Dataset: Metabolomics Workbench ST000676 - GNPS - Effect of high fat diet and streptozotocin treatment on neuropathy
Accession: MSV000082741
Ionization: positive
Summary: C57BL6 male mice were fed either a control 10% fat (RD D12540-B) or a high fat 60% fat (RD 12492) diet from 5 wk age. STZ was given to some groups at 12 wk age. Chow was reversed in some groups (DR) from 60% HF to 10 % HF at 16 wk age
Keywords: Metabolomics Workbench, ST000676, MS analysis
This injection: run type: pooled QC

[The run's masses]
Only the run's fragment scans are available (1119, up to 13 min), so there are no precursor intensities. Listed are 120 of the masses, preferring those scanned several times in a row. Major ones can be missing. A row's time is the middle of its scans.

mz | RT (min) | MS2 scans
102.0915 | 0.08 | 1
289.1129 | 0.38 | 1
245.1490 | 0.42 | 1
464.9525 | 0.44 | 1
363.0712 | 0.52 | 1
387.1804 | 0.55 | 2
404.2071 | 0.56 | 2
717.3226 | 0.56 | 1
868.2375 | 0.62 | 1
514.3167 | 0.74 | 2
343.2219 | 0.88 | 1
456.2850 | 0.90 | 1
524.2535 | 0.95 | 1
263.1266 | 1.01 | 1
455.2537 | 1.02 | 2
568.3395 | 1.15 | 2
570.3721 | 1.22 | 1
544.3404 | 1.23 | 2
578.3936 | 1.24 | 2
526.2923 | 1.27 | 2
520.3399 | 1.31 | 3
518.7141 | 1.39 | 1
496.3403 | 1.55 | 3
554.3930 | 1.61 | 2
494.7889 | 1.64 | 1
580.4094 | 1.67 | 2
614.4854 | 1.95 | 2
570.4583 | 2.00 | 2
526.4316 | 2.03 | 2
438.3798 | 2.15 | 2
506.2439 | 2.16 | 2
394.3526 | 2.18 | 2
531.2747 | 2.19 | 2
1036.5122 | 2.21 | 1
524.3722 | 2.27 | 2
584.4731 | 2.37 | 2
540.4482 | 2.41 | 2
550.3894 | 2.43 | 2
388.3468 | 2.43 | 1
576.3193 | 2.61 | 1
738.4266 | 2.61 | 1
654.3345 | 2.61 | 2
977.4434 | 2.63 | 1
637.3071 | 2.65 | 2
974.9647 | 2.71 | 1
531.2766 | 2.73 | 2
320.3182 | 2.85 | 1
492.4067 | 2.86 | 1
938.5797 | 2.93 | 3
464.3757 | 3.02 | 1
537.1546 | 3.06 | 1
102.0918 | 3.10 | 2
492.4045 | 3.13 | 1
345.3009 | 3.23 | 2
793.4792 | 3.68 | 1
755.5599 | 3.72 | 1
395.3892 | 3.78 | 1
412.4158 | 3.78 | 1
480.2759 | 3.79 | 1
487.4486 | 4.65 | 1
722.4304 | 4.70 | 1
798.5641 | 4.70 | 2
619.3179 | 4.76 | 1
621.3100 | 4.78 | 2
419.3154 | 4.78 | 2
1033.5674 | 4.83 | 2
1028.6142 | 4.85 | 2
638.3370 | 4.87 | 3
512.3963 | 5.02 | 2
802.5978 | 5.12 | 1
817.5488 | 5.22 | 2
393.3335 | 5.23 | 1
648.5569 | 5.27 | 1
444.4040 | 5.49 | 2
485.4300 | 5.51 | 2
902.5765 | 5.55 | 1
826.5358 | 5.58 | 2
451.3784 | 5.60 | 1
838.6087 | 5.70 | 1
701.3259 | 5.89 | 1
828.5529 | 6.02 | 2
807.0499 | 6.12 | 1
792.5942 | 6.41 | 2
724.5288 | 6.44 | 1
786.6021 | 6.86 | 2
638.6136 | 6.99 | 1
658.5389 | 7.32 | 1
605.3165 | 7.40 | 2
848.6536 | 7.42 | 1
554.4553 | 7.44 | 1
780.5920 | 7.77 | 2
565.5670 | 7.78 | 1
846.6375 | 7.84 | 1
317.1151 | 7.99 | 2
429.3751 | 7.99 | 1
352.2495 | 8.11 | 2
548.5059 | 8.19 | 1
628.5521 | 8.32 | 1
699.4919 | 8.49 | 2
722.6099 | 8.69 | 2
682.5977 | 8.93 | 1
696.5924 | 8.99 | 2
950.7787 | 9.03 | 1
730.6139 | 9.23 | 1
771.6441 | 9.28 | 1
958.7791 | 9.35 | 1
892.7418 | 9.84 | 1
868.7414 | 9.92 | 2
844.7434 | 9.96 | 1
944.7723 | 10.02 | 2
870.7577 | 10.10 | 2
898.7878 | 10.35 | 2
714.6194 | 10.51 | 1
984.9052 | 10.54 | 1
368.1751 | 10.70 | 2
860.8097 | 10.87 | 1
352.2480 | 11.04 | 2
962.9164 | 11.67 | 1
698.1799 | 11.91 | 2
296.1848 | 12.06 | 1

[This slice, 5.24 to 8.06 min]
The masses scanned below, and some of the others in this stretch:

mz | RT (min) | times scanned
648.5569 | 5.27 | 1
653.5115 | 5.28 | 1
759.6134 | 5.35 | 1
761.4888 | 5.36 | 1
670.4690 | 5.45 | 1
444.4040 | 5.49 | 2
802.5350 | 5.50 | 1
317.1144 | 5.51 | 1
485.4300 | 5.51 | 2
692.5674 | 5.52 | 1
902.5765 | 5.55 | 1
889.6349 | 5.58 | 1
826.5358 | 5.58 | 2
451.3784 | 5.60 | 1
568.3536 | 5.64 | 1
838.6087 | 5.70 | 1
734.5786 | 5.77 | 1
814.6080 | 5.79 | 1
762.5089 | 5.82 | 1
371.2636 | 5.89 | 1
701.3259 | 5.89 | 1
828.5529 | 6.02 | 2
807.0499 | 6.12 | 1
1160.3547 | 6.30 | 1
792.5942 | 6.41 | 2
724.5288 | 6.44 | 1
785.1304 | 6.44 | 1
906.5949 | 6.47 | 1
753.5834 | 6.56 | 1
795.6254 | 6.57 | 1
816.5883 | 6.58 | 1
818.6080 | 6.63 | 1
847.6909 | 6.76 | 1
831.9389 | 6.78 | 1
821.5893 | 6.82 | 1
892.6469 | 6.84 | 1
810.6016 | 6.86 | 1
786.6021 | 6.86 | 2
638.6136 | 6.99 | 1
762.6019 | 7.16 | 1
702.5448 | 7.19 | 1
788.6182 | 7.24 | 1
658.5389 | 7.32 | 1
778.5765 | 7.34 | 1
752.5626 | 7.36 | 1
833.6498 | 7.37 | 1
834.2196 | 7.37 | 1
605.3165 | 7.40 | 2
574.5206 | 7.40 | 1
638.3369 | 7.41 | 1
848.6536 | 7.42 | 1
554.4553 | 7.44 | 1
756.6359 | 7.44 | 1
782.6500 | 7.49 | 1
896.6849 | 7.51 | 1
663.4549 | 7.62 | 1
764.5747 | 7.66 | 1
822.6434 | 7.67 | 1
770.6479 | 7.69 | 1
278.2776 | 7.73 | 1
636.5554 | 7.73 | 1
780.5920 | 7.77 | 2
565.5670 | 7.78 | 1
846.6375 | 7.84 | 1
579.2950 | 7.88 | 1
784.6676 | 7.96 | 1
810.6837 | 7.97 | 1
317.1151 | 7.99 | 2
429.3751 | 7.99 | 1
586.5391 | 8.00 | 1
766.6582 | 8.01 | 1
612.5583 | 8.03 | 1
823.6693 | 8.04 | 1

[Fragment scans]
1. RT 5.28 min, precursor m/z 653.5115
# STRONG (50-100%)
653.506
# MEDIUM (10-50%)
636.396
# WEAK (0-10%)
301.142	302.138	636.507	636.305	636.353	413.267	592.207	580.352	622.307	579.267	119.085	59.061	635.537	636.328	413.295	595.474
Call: Fragments with one fitting formula: 119.085 C9H11+, 59.061 C2H7N2+. Formula: undetermined. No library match.

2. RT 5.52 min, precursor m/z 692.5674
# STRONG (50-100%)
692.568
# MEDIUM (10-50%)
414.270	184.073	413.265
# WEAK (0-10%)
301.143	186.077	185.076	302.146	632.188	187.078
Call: Formula candidates: C37H79N3O6P+, score 0.18. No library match.

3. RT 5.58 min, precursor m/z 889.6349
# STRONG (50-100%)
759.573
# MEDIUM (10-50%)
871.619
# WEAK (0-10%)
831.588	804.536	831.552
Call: Ion formula probably C47H89N2O13+. Another ion of the same compound would help confirm this.
Peak formulas, by exact mass: 871.619 C47H87N2O12+

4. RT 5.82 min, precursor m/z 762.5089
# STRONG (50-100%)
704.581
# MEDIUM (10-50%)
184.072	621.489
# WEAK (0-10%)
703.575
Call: Composition C43H73NO8P+; not identified further.

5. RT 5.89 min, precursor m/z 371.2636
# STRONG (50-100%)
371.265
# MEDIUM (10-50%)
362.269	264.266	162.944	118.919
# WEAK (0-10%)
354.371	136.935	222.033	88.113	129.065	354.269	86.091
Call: Fragments with one fitting formula: 129.065 C5H9N2O2+, 88.113 C5H14N+. Formula: undetermined. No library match.

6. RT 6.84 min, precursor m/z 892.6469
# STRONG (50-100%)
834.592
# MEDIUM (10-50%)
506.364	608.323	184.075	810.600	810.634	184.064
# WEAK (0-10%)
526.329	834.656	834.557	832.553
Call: Ion formula probably C48H92NO11S+. What was isolated is the M+2 isotope of that ion.

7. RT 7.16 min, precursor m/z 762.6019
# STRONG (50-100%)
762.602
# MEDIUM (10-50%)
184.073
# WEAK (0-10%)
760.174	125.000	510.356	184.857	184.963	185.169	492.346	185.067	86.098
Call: Fragments are those of a phosphatidylcholine. Mass fits PC 34:0, C42H84NO8P, as [M+H]+.
Peak formulas, by exact mass: 125.000 C2H6O4P+; 184.073 C5H15NO4P+; 492.346 C25H51NO6P+; 510.356 C25H53NO7P+; 762.602 C42H85NO8P+ (precursor)

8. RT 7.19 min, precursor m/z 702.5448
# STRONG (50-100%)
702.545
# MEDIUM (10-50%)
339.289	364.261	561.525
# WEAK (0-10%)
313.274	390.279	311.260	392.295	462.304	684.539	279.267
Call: Likely formula C39H76NO7P ([M+H]+, ion C39H77NO7P+). Likely class: Glycerophospholipids.
Peak formulas, by exact mass: 279.267 C19H35O+; 311.260 C19H35O3+; 313.274 C19H37O3+; 339.289 C21H39O3+; 390.279 C20H41NO4P+; 392.295 C20H43NO4P+; 561.525 C37H69O3+; 702.545 C39H77NO7P+ (precursor)

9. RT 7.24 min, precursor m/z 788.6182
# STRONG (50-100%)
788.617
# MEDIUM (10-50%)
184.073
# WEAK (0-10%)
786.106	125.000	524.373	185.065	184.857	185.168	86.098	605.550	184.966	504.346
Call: Level 3: PC 36:1 | C44H86NO8P | [M+H]+. Sum composition; the individual chains are not resolved.
Peak formulas, by exact mass: 125.000 C2H6O4P+; 184.073 C5H15NO4P+; 504.346 C26H51NO6P+; 524.373 C26H55NO7P+; 605.550 C39H73O4+; 788.617 C44H87NO8P+ (precursor)

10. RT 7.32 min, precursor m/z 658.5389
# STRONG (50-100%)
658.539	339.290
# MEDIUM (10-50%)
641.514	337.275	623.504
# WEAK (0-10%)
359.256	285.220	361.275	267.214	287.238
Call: Lipid: DG 38:6 (C41H68O5, [M+NH4]+). Sum composition; the individual chains are not resolved.
Peak formulas, by exact mass: 285.220 C20H29O+; 287.238 C20H31O+; 337.275 C21H37O3+; 339.290 C21H39O3+; 359.256 C23H35O3+; 361.275 C23H37O3+; 623.504 C41H67O4+; 641.514 C41H69O5+; 658.539 C41H72NO5+ (precursor)

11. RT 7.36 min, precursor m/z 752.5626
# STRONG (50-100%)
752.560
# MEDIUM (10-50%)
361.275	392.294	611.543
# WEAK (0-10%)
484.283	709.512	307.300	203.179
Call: [M+H]+ of PE O-38:5, C43H78NO7P.
Peak formulas, by exact mass: 203.179 C15H23+; 307.300 C21H39O+; 361.275 C23H37O3+; 484.283 C25H43NO6P+; 611.543 C41H71O3+; 709.512 C41H74O7P+; 752.560 C43H79NO7P+ (precursor)

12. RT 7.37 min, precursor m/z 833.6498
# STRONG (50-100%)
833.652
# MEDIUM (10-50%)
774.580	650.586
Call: [M+Na]+ of SM 42:3;O2, C47H91N2O6P.
Peak formulas, by exact mass: 774.580 C44H82NNaO6P+; 833.652 C47H91N2NaO6P+ (precursor)

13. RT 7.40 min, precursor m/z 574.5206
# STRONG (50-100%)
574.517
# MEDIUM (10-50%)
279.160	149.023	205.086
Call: Ion formula probably C35H69NNaO3+. Another ion of the same compound would help confirm this.

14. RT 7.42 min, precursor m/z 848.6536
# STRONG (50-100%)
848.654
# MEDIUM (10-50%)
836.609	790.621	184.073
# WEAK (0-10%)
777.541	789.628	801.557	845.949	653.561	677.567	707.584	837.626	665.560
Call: [M+H]+ of PC O-42:6, C50H90NO7P (rule-based lipid annotation). Only the total of carbons and double bonds is known.
Peak formulas, by exact mass: 184.073 C5H15NO4P+; 653.561 C40H78O4P+; 665.560 C41H78O4P+; 790.621 C48H87O6P+•; 848.654 C50H91NO7P+ (precursor)

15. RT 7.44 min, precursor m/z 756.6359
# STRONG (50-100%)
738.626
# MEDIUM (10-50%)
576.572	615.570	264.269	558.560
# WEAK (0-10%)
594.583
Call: Likely formula C44H85NO8 ([M+H]+, ion C44H86NO8+). Likely class: Sphingolipids.
Peak formulas, by exact mass: 264.269 C18H34N+; 558.560 C38H72NO+; 576.572 C38H74NO2+; 594.583 C38H76NO3+; 615.570 C41H75O3+; 738.626 C44H84NO7+

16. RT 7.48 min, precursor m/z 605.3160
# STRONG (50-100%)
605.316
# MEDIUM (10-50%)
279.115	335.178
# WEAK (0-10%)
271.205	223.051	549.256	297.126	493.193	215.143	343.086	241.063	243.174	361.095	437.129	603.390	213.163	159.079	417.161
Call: C33H50O6P2, seen as [M+H]+. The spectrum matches Bis (2,4-di-tert-butylphenyl) pentaerythritol diphosphite, CC(C)(C)c1ccc(OP2OCC3(CO2)COP(Oc2ccc(C(C)(C)C)cc2C(C)(C)C)OC3)c(C(C)(C)C)c1 (MSI level 2).
Peak formulas, by exact mass: 159.079 C11H11O+; 213.163 C16H21+; 215.143 C15H19O+; 223.051 C11H12O3P+; 243.174 C17H23O+; 271.205 C19H27O+; 279.115 C15H20O3P+; 335.178 C19H28O3P+; 605.316 C33H51O6P2+ (precursor)

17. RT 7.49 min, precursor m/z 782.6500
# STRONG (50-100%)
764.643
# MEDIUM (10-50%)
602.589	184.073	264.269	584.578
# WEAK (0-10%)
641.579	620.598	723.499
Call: Likely formula C46H87NO8 ([M+H]+, ion C46H88NO8+). Likely class: Sphingolipids.
Peak formulas, by exact mass: 264.269 C18H34N+; 584.578 C40H74NO+; 602.589 C40H76NO2+; 620.598 C40H78NO3+; 764.643 C46H86NO7+

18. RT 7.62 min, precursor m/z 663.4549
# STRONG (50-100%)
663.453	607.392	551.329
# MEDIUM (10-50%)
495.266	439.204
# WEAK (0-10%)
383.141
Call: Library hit: Tris(2,4-di-tert-butylphenyl)phosphate; C42H63O4P; [M+H]+; CC(C)(C)c1ccc(OP(=O)(Oc2ccc(C(C)(C)C)cc2C(C)(C)C)Oc2ccc(C(C)(C)C)cc2C(C)(C)C)c(C(C)(C)C)c1. Belongs to Organic phosphoric acids and derivatives.
Peak formulas, by exact mass: 383.141 C22H24O4P+; 439.204 C26H32O4P+; 495.266 C30H40O4P+; 551.329 C34H48O4P+; 607.392 C38H56O4P+; 663.453 C42H64O4P+ (precursor)

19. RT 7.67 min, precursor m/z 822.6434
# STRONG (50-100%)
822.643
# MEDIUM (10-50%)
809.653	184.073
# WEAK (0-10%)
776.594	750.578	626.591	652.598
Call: ether phosphatidylcholine; PC O-40:5; C48H88NO7P; [M+H]+.
Peak formulas, by exact mass: 184.073 C5H15NO4P+; 750.578 C44H81NO6P+; 776.594 C46H83NO6P+; 822.643 C48H89NO7P+ (precursor)

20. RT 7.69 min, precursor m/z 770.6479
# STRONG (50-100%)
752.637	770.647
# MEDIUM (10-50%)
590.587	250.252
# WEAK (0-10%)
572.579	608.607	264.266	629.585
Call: Likely formula C45H87NO8 ([M+H]+, ion C45H88NO8+). Likely class: Sphingolipids.
Peak formulas, by exact mass: 250.252 C17H32N+; 572.579 C39H74NO+; 590.587 C39H76NO2+; 629.585 C42H77O3+; 752.637 C45H86NO7+; 770.647 C45H88NO8+ (precursor)

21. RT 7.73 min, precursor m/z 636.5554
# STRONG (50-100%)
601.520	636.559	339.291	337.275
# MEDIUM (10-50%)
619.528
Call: diacylglycerol; DG 18:1_18:2; C39H70O5; [M+NH4]+. Double-bond positions are not determined.
Peak formulas, by exact mass: 337.275 C21H37O3+; 339.291 C21H39O3+; 601.520 C39H69O4+; 619.528 C39H71O5+; 636.559 C39H74NO5+ (precursor)

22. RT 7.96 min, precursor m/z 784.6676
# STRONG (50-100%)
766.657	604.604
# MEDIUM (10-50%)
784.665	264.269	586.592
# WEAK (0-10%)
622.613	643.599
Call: Likely formula C46H89NO8 ([M+H]+, ion C46H90NO8+). Likely class: Sphingolipids.
Peak formulas, by exact mass: 264.269 C18H34N+; 586.592 C40H76NO+; 604.604 C40H78NO2+; 622.613 C40H80NO3+; 643.599 C43H79O3+; 766.657 C46H88NO7+; 784.665 C46H90NO8+ (precursor)

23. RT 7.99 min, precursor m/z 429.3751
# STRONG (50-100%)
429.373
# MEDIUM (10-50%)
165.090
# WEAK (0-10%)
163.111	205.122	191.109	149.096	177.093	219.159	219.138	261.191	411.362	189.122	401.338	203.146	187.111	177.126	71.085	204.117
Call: Composition C29H49O2+; not identified further. Likely class: Prenol lipids.
Chance of each structure: 0.12 Cc1c(C)c2c(c(C)c1O)C=CC(C)(CCCC(C)CCCC(C)CCCC(C)C)O2 as [M+H]+; 0.09 Tocopherylquinone, CC1=C(C)C(=O)C(CCC(C)(O)CCCC(C)CCCC(C)CCCC(C)C)=C(C)C1=O as [M+H-H2O]+; 0.04 Cc1c(C)c2c(c(C)c1O)CCC(C)(CCCC(C)CCCC(C)CCCC(C)(C)O)O2 as [M+H-H2O]+; 0.03 13-hydroxy-alpha-tocopherol, Cc1c(C)c2c(c(C)c1O)CCC(C)(CCCC(C)CCCC(C)CCCC(C)CO)O2 as [M+H-H2O]+; 0.72 something else
Peak formulas, by exact mass: 71.085 C5H11+; 149.096 C10H13O+; 163.111 C11H15O+; 165.090 C10H13O2+; 177.126 C12H17O+; 187.111 C13H15O+; 205.122 C13H17O2+; 219.138 C14H19O2+; 411.362 C29H47O+; 429.373 C29H49O2+ (precursor)

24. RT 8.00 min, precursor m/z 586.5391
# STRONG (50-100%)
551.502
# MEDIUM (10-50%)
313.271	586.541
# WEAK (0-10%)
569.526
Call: DG 16:0_16:0, C35H68O5, [M+NH4]+; diacylglycerol by its class-specific fragments.
Peak formulas, by exact mass: 551.502 C35H67O4+; 586.541 C35H72NO5+ (precursor)

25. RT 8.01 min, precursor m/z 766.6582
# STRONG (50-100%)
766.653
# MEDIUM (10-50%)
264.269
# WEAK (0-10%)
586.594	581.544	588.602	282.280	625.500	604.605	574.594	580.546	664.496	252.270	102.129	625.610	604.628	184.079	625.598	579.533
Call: Appears at about the same time as scan 22, and together they fit one molecule, C46H89NO8, as [M+H]+ there and [M+H-H2O]+ here. So this ion is probably C46H88NO7+.
Peak formulas, by exact mass: 252.270 C17H34N+; 264.269 C18H34N+; 282.280 C18H36NO+; 574.594 C39H76NO+; 579.533 C37H71O4+; 586.594 C40H76NO+; 604.605 C40H78NO2+; 625.500 C37H69O7+; 625.610 C40H81O4+; 766.653 C46H88NO7+ (precursor)

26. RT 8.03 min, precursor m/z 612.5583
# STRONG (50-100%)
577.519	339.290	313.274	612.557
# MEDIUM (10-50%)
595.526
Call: Fragments are those of a diacylglycerol. Mass fits DG 16:0_18:1, C37H70O5, as [M+NH4]+. Chain lengths come from the fragments; sn-positions and double-bond positions are open.
Peak formulas, by exact mass: 313.274 C19H37O3+; 339.290 C21H39O3+; 577.519 C37H69O4+; 595.526 C37H71O5+; 612.557 C37H74NO5+ (precursor)

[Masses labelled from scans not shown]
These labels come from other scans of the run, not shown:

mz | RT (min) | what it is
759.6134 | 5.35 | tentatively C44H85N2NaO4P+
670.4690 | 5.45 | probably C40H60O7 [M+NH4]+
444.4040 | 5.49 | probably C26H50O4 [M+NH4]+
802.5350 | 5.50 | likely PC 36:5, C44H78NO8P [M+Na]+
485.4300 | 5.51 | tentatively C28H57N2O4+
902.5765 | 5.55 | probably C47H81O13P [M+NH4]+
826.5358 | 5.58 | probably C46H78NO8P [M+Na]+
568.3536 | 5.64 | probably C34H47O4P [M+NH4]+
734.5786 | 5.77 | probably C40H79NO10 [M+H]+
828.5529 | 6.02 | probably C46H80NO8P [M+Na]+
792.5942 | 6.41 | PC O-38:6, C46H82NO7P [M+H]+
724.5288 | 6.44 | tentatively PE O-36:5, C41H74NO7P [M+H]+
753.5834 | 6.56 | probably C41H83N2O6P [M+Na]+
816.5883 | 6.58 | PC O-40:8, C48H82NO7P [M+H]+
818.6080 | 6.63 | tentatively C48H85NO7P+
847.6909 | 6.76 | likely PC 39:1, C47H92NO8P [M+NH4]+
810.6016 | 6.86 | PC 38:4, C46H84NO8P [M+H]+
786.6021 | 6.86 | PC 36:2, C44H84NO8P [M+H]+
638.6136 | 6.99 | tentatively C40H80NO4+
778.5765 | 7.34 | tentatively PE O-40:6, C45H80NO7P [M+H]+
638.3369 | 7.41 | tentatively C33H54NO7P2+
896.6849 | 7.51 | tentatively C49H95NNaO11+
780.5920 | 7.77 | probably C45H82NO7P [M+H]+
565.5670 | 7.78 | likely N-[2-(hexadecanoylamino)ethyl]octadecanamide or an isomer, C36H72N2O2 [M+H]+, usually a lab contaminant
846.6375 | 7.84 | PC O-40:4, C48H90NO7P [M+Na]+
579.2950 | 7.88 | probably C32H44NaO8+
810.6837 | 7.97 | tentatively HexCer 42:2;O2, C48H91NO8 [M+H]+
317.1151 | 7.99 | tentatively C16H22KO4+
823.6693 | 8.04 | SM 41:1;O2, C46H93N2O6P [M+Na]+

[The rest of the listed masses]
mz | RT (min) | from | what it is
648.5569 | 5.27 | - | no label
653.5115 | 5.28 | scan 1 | no label
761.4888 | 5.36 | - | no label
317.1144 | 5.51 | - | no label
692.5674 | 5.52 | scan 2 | no label
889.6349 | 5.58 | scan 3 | tentatively C47H89N2O13+
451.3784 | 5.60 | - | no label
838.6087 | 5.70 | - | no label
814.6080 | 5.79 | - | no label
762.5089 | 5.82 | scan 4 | probably C43H73NO8P+
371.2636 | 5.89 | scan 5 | no label
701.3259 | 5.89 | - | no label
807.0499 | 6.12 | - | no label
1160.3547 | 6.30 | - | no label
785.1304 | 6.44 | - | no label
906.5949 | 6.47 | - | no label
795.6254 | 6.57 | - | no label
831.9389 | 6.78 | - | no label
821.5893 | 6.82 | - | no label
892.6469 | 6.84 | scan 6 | perhaps an isotope peak of C48H92NO11S+
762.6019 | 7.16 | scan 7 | PC 34:0, C42H84NO8P [M+H]+
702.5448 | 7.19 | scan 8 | probably C39H76NO7P [M+H]+
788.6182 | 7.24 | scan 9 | PC 36:1, C44H86NO8P [M+H]+
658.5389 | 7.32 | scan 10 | DG 38:6, C41H68O5 [M+NH4]+
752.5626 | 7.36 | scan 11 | PE O-38:5, C43H78NO7P [M+H]+
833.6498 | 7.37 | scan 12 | SM 42:3;O2, C47H91N2O6P [M+Na]+
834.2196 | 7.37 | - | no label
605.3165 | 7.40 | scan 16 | putatively Bis (2,4-di-tert-butylphenyl) pentaerythritol diphosphite, C33H50O6P2 [M+H]+, usually a lab contaminant
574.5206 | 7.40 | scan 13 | tentatively C35H69NNaO3+
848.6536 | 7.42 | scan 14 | PC O-42:6, C50H90NO7P [M+H]+
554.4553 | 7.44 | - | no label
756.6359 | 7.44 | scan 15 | probably C44H85NO8 [M+H]+
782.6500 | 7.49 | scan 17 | probably C46H87NO8 [M+H]+
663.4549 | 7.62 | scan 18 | putatively Tris(2,4-di-tert-butylphenyl)phosphate, C42H63O4P [M+H]+, usually a lab contaminant
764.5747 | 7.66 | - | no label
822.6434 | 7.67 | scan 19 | PC O-40:5, C48H88NO7P [M+H]+
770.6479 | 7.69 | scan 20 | probably C45H87NO8 [M+H]+
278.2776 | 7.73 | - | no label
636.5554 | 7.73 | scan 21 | DG 18:1_18:2, C39H70O5 [M+NH4]+
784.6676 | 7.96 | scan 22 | probably C46H89NO8 [M+H]+
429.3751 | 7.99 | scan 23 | C29H49O2+
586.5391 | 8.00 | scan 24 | DG 16:0_16:0, C35H68O5 [M+NH4]+
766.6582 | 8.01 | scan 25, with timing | probably [M+H-H2O]+ of the molecule that gives 784.6676 (C46H89NO8)
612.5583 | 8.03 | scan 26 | DG 16:0_18:1, C37H70O5 [M+NH4]+

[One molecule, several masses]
- At 7.96 min, 2 masses probably come from one molecule, C46H89NO8: 784.6676 [M+H]+ and 766.6582 [M+H-H2O]+.